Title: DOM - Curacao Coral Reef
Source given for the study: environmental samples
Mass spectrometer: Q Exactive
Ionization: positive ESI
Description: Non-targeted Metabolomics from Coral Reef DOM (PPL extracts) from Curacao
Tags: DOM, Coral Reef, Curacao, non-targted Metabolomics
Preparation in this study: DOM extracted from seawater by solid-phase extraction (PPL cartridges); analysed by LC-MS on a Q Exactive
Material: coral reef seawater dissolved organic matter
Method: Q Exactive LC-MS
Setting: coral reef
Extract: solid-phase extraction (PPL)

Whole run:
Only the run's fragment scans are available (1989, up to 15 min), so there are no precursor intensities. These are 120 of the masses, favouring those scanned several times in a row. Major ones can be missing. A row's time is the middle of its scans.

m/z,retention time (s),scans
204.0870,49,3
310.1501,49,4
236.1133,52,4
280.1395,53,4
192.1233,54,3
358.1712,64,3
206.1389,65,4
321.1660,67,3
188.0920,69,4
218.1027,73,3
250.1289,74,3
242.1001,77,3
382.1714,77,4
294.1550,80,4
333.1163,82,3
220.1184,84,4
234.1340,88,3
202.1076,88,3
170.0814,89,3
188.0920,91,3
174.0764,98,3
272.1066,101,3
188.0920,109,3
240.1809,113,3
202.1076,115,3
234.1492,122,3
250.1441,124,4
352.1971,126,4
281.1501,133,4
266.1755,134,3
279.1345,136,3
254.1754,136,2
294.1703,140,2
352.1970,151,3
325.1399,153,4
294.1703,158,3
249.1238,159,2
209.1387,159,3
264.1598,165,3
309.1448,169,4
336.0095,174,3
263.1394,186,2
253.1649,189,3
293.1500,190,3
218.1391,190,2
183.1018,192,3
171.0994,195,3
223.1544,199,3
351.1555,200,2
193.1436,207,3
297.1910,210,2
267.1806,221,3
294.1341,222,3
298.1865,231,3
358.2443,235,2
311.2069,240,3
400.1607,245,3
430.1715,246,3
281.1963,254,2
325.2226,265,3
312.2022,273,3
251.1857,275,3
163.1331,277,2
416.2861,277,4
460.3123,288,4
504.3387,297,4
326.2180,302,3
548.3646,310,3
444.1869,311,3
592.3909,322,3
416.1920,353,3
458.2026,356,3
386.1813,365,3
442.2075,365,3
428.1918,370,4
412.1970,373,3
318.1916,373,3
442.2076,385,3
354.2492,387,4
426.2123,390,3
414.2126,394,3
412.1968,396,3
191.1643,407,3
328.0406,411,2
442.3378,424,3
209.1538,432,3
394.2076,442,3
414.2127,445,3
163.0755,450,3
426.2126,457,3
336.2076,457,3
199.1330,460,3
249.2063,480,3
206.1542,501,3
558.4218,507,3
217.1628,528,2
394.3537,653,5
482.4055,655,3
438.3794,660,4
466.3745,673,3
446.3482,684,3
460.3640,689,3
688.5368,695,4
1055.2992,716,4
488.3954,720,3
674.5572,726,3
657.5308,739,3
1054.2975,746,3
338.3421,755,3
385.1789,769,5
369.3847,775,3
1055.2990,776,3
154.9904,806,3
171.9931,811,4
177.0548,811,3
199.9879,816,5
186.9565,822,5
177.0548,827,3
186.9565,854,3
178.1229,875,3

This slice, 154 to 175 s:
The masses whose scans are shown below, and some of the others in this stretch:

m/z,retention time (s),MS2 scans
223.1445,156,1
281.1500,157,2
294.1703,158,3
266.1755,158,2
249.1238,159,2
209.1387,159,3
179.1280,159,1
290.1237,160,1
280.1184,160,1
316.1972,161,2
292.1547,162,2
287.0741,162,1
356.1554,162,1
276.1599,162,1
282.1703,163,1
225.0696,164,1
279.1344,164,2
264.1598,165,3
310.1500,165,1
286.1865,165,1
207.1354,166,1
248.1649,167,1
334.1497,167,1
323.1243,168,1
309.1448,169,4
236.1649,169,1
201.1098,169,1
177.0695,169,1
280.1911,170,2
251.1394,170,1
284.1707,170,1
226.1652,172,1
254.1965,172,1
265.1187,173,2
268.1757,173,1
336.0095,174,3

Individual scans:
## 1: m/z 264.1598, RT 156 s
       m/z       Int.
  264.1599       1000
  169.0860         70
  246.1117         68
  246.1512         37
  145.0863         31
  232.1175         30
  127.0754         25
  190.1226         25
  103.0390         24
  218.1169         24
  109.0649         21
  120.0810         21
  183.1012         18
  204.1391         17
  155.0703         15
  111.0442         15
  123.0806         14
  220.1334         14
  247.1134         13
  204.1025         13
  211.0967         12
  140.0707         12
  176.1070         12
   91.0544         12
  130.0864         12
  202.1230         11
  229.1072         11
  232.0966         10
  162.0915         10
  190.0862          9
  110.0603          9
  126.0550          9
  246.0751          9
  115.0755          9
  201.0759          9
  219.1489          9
Likely formula C15H21NO3 ([M+H]+, ion C15H22NO3+). (p = 0.76).
Peak formulas, by exact mass: m/z 264.1599 C15H22NO3+ (precursor); m/z 220.1334 C13H18NO2+ loss of C2H4O; m/z 218.1169 C13H16NO2+ loss of C2H6O; m/z 204.1391 C13H18NO+ loss of C2H4O2; m/z 204.1025 C12H14NO2+ loss of C3H8O; m/z 202.1230 C13H16NO+ loss of C2H6O2; m/z 190.1226 C12H16NO+ loss of C3H6O2; m/z 190.0862 C11H12NO2+ loss of C4H10O; m/z 183.1012 C10H15O3+ loss of C5H7N; m/z 176.1070 C11H14NO+ loss of C4H8O2; m/z 169.0860 C9H13O3+ loss of C6H9N; m/z 162.0915 C10H12NO+ loss of C5H10O2; m/z 155.0703 C8H11O3+ loss of C7H11N; m/z 145.0863 C7H13O3+ loss of C8H9N; m/z 140.0707 C7H10NO2+ loss of C8H12O; m/z 130.0864 C6H12NO2+ loss of C9H10O; m/z 127.0754 C7H11O2+ loss of C8H11NO; m/z 126.0550 C6H8NO2+ loss of C9H14O; m/z 123.0806 C8H11O+ loss of C7H11NO2; m/z 120.0810 C8H10N+ loss of C7H12O3; m/z 115.0755 C6H11O2+ loss of C9H11NO; m/z 111.0442 C6H7O2+ loss of C9H15NO; m/z 110.0603 C6H8NO+ loss of C9H14O2; m/z 109.0649 C7H9O+ loss of C8H13NO2; m/z 103.0390 C4H7O3+ loss of C11H15N; m/z 91.0544 C7H7+ loss of C8H15NO3

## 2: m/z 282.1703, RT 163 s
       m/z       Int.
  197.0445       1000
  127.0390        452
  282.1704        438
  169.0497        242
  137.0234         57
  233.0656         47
The ion is C15H24NO4+.

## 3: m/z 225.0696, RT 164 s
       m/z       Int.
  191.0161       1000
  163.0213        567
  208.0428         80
Ion formula probably C10H13N2O2S+. Much of the strong signal is not assigned to this ion.

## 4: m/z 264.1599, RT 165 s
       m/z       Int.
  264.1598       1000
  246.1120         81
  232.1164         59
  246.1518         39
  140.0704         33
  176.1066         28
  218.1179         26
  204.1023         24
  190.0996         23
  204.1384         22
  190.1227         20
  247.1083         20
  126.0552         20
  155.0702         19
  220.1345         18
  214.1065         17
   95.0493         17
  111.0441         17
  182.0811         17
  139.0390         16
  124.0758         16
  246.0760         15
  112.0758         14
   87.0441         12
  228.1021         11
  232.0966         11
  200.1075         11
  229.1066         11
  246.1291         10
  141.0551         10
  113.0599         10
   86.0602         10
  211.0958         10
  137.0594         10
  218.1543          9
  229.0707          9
Ion formula probably C15H22NO3+. (p = 0.81).
Peak formulas, by exact mass: m/z 264.1598 C15H22NO3+ (precursor); m/z 218.1543 C14H20NO+ loss of CH2O2; m/z 218.1179 C13H16NO2+ loss of C2H6O; m/z 204.1384 C13H18NO+ loss of C2H4O2; m/z 204.1023 C12H14NO2+ loss of C3H8O; m/z 200.1075 C13H14NO+; m/z 190.1227 C12H16NO+ loss of C3H6O2; m/z 190.0996 C12H14O2+•; m/z 182.0811 C9H12NO3+ loss of C6H10; m/z 176.1066 C11H14NO+ loss of C4H8O2; m/z 155.0702 C8H11O3+ loss of C7H11N; m/z 141.0551 C7H9O3+ loss of C8H13N; m/z 140.0704 C7H10NO2+ loss of C8H12O; m/z 139.0390 C7H7O3+ loss of C8H15N; m/z 137.0594 C8H9O2+ loss of C7H13NO; m/z 126.0552 C6H8NO2+ loss of C9H14O; m/z 124.0758 C7H10NO+ loss of C8H12O2; m/z 113.0599 C6H9O2+ loss of C9H13NO; m/z 112.0758 C6H10NO+ loss of C9H12O2; m/z 111.0441 C6H7O2+ loss of C9H15NO; m/z 95.0493 C6H7O+ loss of C9H15NO2; m/z 87.0441 C4H7O2+ loss of C11H15NO; m/z 86.0602 C4H8NO+ loss of C11H14O2

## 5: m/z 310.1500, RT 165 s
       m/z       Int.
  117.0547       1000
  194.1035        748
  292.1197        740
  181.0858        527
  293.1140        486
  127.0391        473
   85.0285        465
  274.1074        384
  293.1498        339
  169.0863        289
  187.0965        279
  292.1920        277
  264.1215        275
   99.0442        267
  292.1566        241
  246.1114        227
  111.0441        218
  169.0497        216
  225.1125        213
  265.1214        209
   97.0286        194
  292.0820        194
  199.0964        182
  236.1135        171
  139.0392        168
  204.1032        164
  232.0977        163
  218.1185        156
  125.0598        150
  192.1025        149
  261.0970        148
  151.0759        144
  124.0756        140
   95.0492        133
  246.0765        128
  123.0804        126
Small ions: 117.0547 C5H9O3+, 99.0442 C5H7O2+, 97.0286 C5H5O2+, 95.0492 C6H7O+, 85.0285 C4H5O2+.

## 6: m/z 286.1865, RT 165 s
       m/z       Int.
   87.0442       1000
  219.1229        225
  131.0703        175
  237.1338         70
Likely formula C11H24O7 ([M+NH4]+, ion C11H28NO7+). (p = 0.71).
Candidates for C11H24O7 [M+NH4]+, with the chance of each: COC(O)COCCOCCOCCOCCO: 0.15; none of these: 0.85
Peak formulas, by exact mass: m/z 237.1338 C10H21O6+; m/z 219.1229 C10H19O5+; m/z 131.0703 C6H11O3+; m/z 87.0442 C4H7O2+

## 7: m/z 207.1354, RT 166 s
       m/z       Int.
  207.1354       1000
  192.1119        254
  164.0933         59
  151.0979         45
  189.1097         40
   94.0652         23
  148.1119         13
Ion formula probably C9H15N6+. (p = 0.55).
Peak formulas, by exact mass: m/z 207.1354 C9H15N6+ (precursor); m/z 192.1119 C8H12N6+•; m/z 164.0933 C7H10N5+ loss of C2H5N; m/z 151.0979 C7H11N4+ loss of C2H4N2; m/z 94.0652 C6H8N+ loss of C3H7N5

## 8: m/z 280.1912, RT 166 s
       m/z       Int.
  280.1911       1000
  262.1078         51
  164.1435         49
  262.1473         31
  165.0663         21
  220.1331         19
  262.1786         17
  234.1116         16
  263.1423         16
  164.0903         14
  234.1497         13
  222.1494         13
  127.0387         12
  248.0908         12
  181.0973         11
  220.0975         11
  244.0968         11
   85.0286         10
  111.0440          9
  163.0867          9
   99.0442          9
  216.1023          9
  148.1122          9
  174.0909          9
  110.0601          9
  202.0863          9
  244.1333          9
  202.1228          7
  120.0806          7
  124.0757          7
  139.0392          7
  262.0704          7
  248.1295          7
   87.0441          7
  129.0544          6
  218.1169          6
Ion formula probably C16H26NO3+. A better scan would help confirm this.

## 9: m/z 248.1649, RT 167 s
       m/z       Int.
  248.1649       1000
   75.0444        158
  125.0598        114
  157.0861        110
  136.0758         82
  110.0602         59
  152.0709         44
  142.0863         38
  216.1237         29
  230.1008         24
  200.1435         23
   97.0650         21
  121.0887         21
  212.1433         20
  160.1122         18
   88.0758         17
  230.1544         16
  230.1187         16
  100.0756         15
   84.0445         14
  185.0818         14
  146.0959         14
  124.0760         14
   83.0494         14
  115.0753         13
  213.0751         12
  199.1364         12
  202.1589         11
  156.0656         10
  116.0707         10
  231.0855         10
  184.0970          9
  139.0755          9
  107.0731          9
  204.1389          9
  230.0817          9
The ion is C15H22NO2+. (p = 1.00).
Peak formulas, by exact mass: m/z 248.1649 C15H22NO2+ (precursor); m/z 230.1544 C15H20NO+ loss of H2O; m/z 212.1433 C15H18N+ loss of 2 H2O; m/z 204.1389 C13H18NO+ loss of C2H4O; m/z 202.1589 C14H20N+ loss of CH2O2; m/z 200.1435 C14H18N+ loss of CH4O2; m/z 160.1122 C11H14N+ loss of C4H8O2; m/z 152.0709 C8H10NO2+ loss of C7H12; m/z 146.0959 C10H12N+ loss of C5H10O2; m/z 142.0863 C7H12NO2+ loss of C8H10; m/z 139.0755 C8H11O2+ loss of C7H11N; m/z 136.0758 C8H10NO+ loss of C7H12O; m/z 125.0598 C7H9O2+ loss of C8H13N; m/z 124.0760 C7H10NO+ loss of C8H12O; m/z 121.0887 C8H11N+•; m/z 116.0707 C5H10NO2+ loss of C10H12; m/z 115.0753 C6H11O2+ loss of C9H11N; m/z 110.0602 C6H8NO+ loss of C9H14O; m/z 100.0756 C5H10NO+ loss of C10H12O; m/z 97.0650 C6H9O+ loss of C9H13NO; m/z 88.0758 C4H10NO+ loss of C11H12O; m/z 84.0445 C4H6NO+ loss of C11H16O; m/z 83.0494 C5H7O+ loss of C10H15NO; m/z 75.0444 C3H7O2+ loss of C12H15N

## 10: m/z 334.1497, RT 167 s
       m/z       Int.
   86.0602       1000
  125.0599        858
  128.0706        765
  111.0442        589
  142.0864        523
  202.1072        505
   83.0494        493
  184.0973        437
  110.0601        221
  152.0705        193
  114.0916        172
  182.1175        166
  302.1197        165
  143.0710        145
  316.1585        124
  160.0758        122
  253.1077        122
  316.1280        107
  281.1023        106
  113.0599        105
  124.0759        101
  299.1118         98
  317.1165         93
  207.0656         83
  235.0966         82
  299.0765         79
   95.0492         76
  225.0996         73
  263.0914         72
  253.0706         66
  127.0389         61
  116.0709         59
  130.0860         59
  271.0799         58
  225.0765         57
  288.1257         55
The ion is C14H24NO8+. (p = 0.91).
Peak formulas, by exact mass: m/z 299.1118 C14H19O7+ loss of H2O + NH3; m/z 281.1023 C14H17O6+ loss of 2 H2O + NH3; m/z 263.0914 C14H15O5+; m/z 253.1077 C13H17O5+; m/z 253.0706 C12H13O6+; m/z 235.0966 C13H15O4+; m/z 225.0765 C11H13O5+; m/z 207.0656 C11H11O4+; m/z 202.1072 C9H16NO4+ loss of C5H8O4; m/z 184.0973 C9H14NO3+ loss of C5H10O5; m/z 182.1175 C10H16NO2+ loss of C4H8O6; m/z 160.0758 C10H10NO+; m/z 152.0705 C8H10NO2+ loss of C6H14O6; m/z 143.0710 C7H11O3+ loss of C7H13NO5; m/z 127.0389 C6H7O3+; m/z 125.0599 C7H9O2+; m/z 113.0599 C6H9O2+; m/z 111.0442 C6H7O2+; m/z 95.0492 C6H7O+; m/z 83.0494 C5H7O+

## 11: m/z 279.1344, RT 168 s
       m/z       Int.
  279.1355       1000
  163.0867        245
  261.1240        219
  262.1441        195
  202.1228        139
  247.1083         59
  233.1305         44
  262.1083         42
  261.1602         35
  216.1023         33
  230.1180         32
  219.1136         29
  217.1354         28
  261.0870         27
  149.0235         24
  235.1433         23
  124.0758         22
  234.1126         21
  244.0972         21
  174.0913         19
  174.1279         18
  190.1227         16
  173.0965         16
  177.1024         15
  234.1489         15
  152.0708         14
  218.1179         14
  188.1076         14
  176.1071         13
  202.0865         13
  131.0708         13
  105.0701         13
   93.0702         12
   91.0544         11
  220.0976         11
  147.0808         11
The ion is C14H19N2O4+. (p = 0.95).
Peak formulas, by exact mass: m/z 279.1355 C14H19N2O4+ (precursor); m/z 262.1083 C14H16NO4+ loss of NH3; m/z 261.1240 C14H17N2O3+ loss of H2O; m/z 247.1083 C13H15N2O3+ loss of CH4O; m/z 244.0972 C14H14NO3+ loss of H2O + NH3; m/z 235.1433 C13H19N2O2+ loss of CO2; m/z 234.1126 C13H16NO3+ loss of CH3NO; m/z 220.0976 C12H14NO3+ loss of C2H5NO; m/z 219.1136 C12H15N2O2+ loss of C2H4O2; m/z 218.1179 C13H16NO2+ loss of CH3NO2; m/z 216.1023 C13H14NO2+ loss of CH5NO2; m/z 202.1228 C13H16NO+ loss of CH3NO3; m/z 202.0865 C12H12NO2+ loss of C2H7NO2; m/z 190.1227 C12H16NO+ loss of C2H3NO3; m/z 188.1076 C12H14NO+ loss of C2H5NO3; m/z 177.1024 C10H13N2O+ loss of C4H6O3; m/z 176.1071 C11H14NO+ loss of C3H5NO3; m/z 174.1279 C12H16N+ loss of C2H3NO4; m/z 174.0913 C11H12NO+ loss of C3H7NO3; m/z 173.0965 C12H13O+ loss of C2H6N2O3; m/z 163.0867 C9H11N2O+ loss of C5H8O3; m/z 152.0708 C8H10NO2+ loss of C6H9NO2; m/z 149.0235 C8H5O3+ loss of C6H14N2O; m/z 147.0808 C10H11O+ loss of C4H8N2O3; m/z 131.0708 C6H11O3+ loss of C8H8N2O; m/z 124.0758 C7H10NO+ loss of C7H9NO3; m/z 105.0701 C8H9+ loss of C6H10N2O4; m/z 93.0702 C7H9+ loss of C7H10N2O4; m/z 91.0544 C7H7+ loss of C7H12N2O4

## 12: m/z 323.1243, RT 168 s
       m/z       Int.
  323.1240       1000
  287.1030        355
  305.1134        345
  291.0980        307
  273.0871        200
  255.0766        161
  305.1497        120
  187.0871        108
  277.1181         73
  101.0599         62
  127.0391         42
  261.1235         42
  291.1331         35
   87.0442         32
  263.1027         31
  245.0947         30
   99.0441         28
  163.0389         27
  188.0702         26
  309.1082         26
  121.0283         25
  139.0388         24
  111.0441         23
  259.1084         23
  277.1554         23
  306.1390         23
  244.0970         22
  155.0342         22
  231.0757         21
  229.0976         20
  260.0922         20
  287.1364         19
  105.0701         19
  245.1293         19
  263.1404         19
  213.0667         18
The ion is C15H19N2O6+. (p = 1.00).
Peak formulas, by exact mass: m/z 323.1240 C15H19N2O6+ (precursor); m/z 309.1082 C14H17N2O6+ loss of CH2; m/z 305.1134 C15H17N2O5+ loss of H2O; m/z 291.0980 C14H15N2O5+ loss of CH4O; m/z 287.1030 C15H15N2O4+ loss of 2 H2O; m/z 277.1181 C14H17N2O4+ loss of CH2O2; m/z 273.0871 C14H13N2O4+; m/z 263.1027 C13H15N2O4+ loss of C2H4O2; m/z 261.1235 C14H17N2O3+ loss of CH2O3; m/z 260.0922 C14H14NO4+ loss of CH5NO2; m/z 259.1084 C14H15N2O3+ loss of CH2O2 + H2O; m/z 255.0766 C14H11N2O3+; m/z 245.1293 C14H17N2O2+ loss of CH2O4; m/z 244.0970 C14H14NO3+ loss of CH5NO3; m/z 231.0757 C12H11N2O3+ loss of C3H8O3; m/z 229.0976 C13H13N2O2+ loss of C2H6O4; m/z 213.0667 C12H9N2O2+; m/z 188.0702 C11H10NO2+ loss of C4H9NO4; m/z 187.0871 C11H11N2O+ loss of C4H8O5; m/z 163.0389 C9H7O3+ loss of C6H12N2O3; m/z 155.0342 C7H7O4+ loss of C8H12N2O2; m/z 139.0388 C7H7O3+ loss of C8H12N2O3; m/z 127.0391 C6H7O3+ loss of C9H12N2O3; m/z 121.0283 C7H5O2+; m/z 111.0441 C6H7O2+; m/z 105.0701 C8H9+; m/z 101.0599 C5H9O2+; m/z 99.0441 C5H7O2+; m/z 87.0442 C4H7O2+

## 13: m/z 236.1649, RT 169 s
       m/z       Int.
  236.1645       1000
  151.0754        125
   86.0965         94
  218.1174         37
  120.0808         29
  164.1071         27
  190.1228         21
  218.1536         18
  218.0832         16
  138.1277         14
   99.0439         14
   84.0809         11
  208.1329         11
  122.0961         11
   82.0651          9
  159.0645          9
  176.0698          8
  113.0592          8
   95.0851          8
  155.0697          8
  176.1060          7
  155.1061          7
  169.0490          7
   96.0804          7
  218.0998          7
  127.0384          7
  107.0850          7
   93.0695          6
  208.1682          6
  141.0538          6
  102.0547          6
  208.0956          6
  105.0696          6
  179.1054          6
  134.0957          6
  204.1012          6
The ion is C14H22NO2+. (p = 0.94).
Peak formulas, by exact mass: m/z 236.1645 C14H22NO2+ (precursor); m/z 218.1536 C14H20NO+ loss of H2O; m/z 208.1329 C12H18NO2+ loss of C2H4; m/z 190.1228 C12H16NO+ loss of C2H6O; m/z 164.1071 C10H14NO+ loss of C4H8O; m/z 155.1061 C9H15O2+ loss of C5H7N; m/z 151.0754 C9H11O2+ loss of C5H11N; m/z 138.1277 C9H16N+ loss of C5H6O2; m/z 134.0957 C9H12N+ loss of C5H10O2; m/z 122.0961 C8H12N+ loss of C6H10O2; m/z 120.0808 C8H10N+ loss of C6H12O2; m/z 113.0592 C6H9O2+ loss of C8H13N; m/z 107.0850 C8H11+ loss of C6H11NO2; m/z 105.0696 C8H9+ loss of C6H13NO2; m/z 102.0547 C4H8NO2+ loss of C10H14; m/z 99.0439 C5H7O2+ loss of C9H15N; m/z 96.0804 C6H10N+ loss of C8H12O2; m/z 95.0851 C7H11+ loss of C7H11NO2; m/z 93.0695 C7H9+ loss of C7H13NO2; m/z 86.0965 C5H12N+ loss of C9H10O2; m/z 84.0809 C5H10N+ loss of C9H12O2; m/z 82.0651 C5H8N+ loss of C9H14O2

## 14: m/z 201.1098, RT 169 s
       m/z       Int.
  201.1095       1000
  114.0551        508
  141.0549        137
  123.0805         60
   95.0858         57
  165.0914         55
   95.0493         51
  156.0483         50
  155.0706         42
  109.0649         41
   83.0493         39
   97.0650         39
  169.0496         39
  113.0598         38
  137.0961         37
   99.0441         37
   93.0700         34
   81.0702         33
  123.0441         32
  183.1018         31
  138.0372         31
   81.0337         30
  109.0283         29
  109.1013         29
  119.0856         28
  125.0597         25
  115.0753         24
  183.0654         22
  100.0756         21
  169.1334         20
Ion formula probably C8H18NaO4+. Another ion of the same compound would help confirm this.

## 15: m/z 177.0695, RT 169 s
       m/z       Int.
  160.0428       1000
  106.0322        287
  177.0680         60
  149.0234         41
Likely formula C6H12N2O2S ([M+H]+, ion C6H13N2O2S+). (p = 0.74). Class: Carboxylic acids and derivatives.
Peak formulas, by exact mass: m/z 177.0680 C6H13N2O2S+ (precursor); m/z 160.0428 C6H10NO2S+ loss of NH3; m/z 106.0322 C3H8NOS+ loss of C3H5NO

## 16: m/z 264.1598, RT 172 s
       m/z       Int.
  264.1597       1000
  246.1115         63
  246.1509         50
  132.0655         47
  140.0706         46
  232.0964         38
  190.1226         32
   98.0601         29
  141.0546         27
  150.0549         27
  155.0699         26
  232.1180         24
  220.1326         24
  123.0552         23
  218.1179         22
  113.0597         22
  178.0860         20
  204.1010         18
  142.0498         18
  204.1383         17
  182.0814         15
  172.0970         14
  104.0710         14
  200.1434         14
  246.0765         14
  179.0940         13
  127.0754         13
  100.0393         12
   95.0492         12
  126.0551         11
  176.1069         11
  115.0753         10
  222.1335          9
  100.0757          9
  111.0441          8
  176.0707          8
Likely formula C15H21NO3 ([M+H]+, ion C15H22NO3+). A better scan would help confirm this. (p = 0.76).
Peak formulas, by exact mass: m/z 264.1597 C15H22NO3+ (precursor); m/z 220.1326 C13H18NO2+ loss of C2H4O; m/z 218.1179 C13H16NO2+ loss of C2H6O; m/z 204.1383 C13H18NO+ loss of C2H4O2; m/z 200.1434 C14H18N+ loss of CH2O2 + H2O; m/z 190.1226 C12H16NO+ loss of C3H6O2; m/z 182.0814 C9H12NO3+ loss of C6H10; m/z 179.0940 C10H13NO2+•; m/z 178.0860 C10H12NO2+ loss of C5H10O; m/z 176.1069 C11H14NO+ loss of C4H8O2; m/z 176.0707 C10H10NO2+ loss of C5H12O; m/z 172.0970 C8H14NO3+ loss of C7H8; m/z 155.0699 C8H11O3+ loss of C7H11N; m/z 150.0549 C8H8NO2+ loss of C7H14O; m/z 142.0498 C6H8NO3+ loss of C9H14; m/z 141.0546 C7H9O3+ loss of C8H13N; m/z 140.0706 C7H10NO2+ loss of C8H12O; m/z 132.0655 C5H10NO3+ loss of C10H12; m/z 127.0754 C7H11O2+ loss of C8H11NO; m/z 126.0551 C6H8NO2+ loss of C9H14O; m/z 115.0753 C6H11O2+ loss of C9H11NO; m/z 113.0597 C6H9O2+ loss of C9H13NO; m/z 111.0441 C6H7O2+ loss of C9H15NO; m/z 104.0710 C4H10NO2+ loss of C11H12O; m/z 100.0757 C5H10NO+ loss of C10H12O2; m/z 100.0393 C4H6NO2+ loss of C11H16O; m/z 98.0601 C5H8NO+ loss of C10H14O2; m/z 95.0492 C6H7O+ loss of C9H15NO2

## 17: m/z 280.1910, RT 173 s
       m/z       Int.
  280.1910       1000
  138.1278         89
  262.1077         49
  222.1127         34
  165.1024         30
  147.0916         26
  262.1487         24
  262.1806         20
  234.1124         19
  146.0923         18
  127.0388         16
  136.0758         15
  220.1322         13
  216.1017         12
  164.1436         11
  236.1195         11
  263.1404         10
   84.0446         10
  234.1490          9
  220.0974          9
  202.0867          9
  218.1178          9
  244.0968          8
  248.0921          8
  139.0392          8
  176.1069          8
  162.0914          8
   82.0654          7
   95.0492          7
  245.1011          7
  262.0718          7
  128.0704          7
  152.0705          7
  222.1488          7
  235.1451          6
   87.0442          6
Ion formula probably C16H26NO3+.

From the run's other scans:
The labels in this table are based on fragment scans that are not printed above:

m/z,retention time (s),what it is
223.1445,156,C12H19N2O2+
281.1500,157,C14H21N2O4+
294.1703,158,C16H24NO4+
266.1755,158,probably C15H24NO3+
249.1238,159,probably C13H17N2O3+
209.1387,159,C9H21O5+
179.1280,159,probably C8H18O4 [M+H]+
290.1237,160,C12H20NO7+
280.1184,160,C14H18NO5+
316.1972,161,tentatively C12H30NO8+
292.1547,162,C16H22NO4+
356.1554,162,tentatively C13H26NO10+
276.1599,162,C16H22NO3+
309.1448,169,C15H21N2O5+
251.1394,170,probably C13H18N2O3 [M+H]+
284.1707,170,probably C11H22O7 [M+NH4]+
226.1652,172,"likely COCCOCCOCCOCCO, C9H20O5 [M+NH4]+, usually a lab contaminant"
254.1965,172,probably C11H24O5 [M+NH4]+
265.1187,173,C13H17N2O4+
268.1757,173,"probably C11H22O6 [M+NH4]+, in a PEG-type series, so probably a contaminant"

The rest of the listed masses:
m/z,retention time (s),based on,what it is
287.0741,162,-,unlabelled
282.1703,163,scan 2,probably C15H24NO4+
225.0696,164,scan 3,tentatively C10H13N2O2S+ (the spectrum may be mixed)
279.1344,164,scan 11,C14H19N2O4+
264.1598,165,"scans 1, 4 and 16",probably C15H21NO3 [M+H]+
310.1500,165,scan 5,unlabelled
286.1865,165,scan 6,probably C11H24O7 [M+NH4]+
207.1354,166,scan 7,tentatively C9H15N6+
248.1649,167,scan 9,C15H22NO2+
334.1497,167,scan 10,C14H24NO8+
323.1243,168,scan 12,C15H19N2O6+
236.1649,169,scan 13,C14H22NO2+
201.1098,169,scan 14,tentatively C8H18NaO4+
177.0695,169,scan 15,probably C6H12N2O2S [M+H]+
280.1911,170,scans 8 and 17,tentatively C16H26NO3+
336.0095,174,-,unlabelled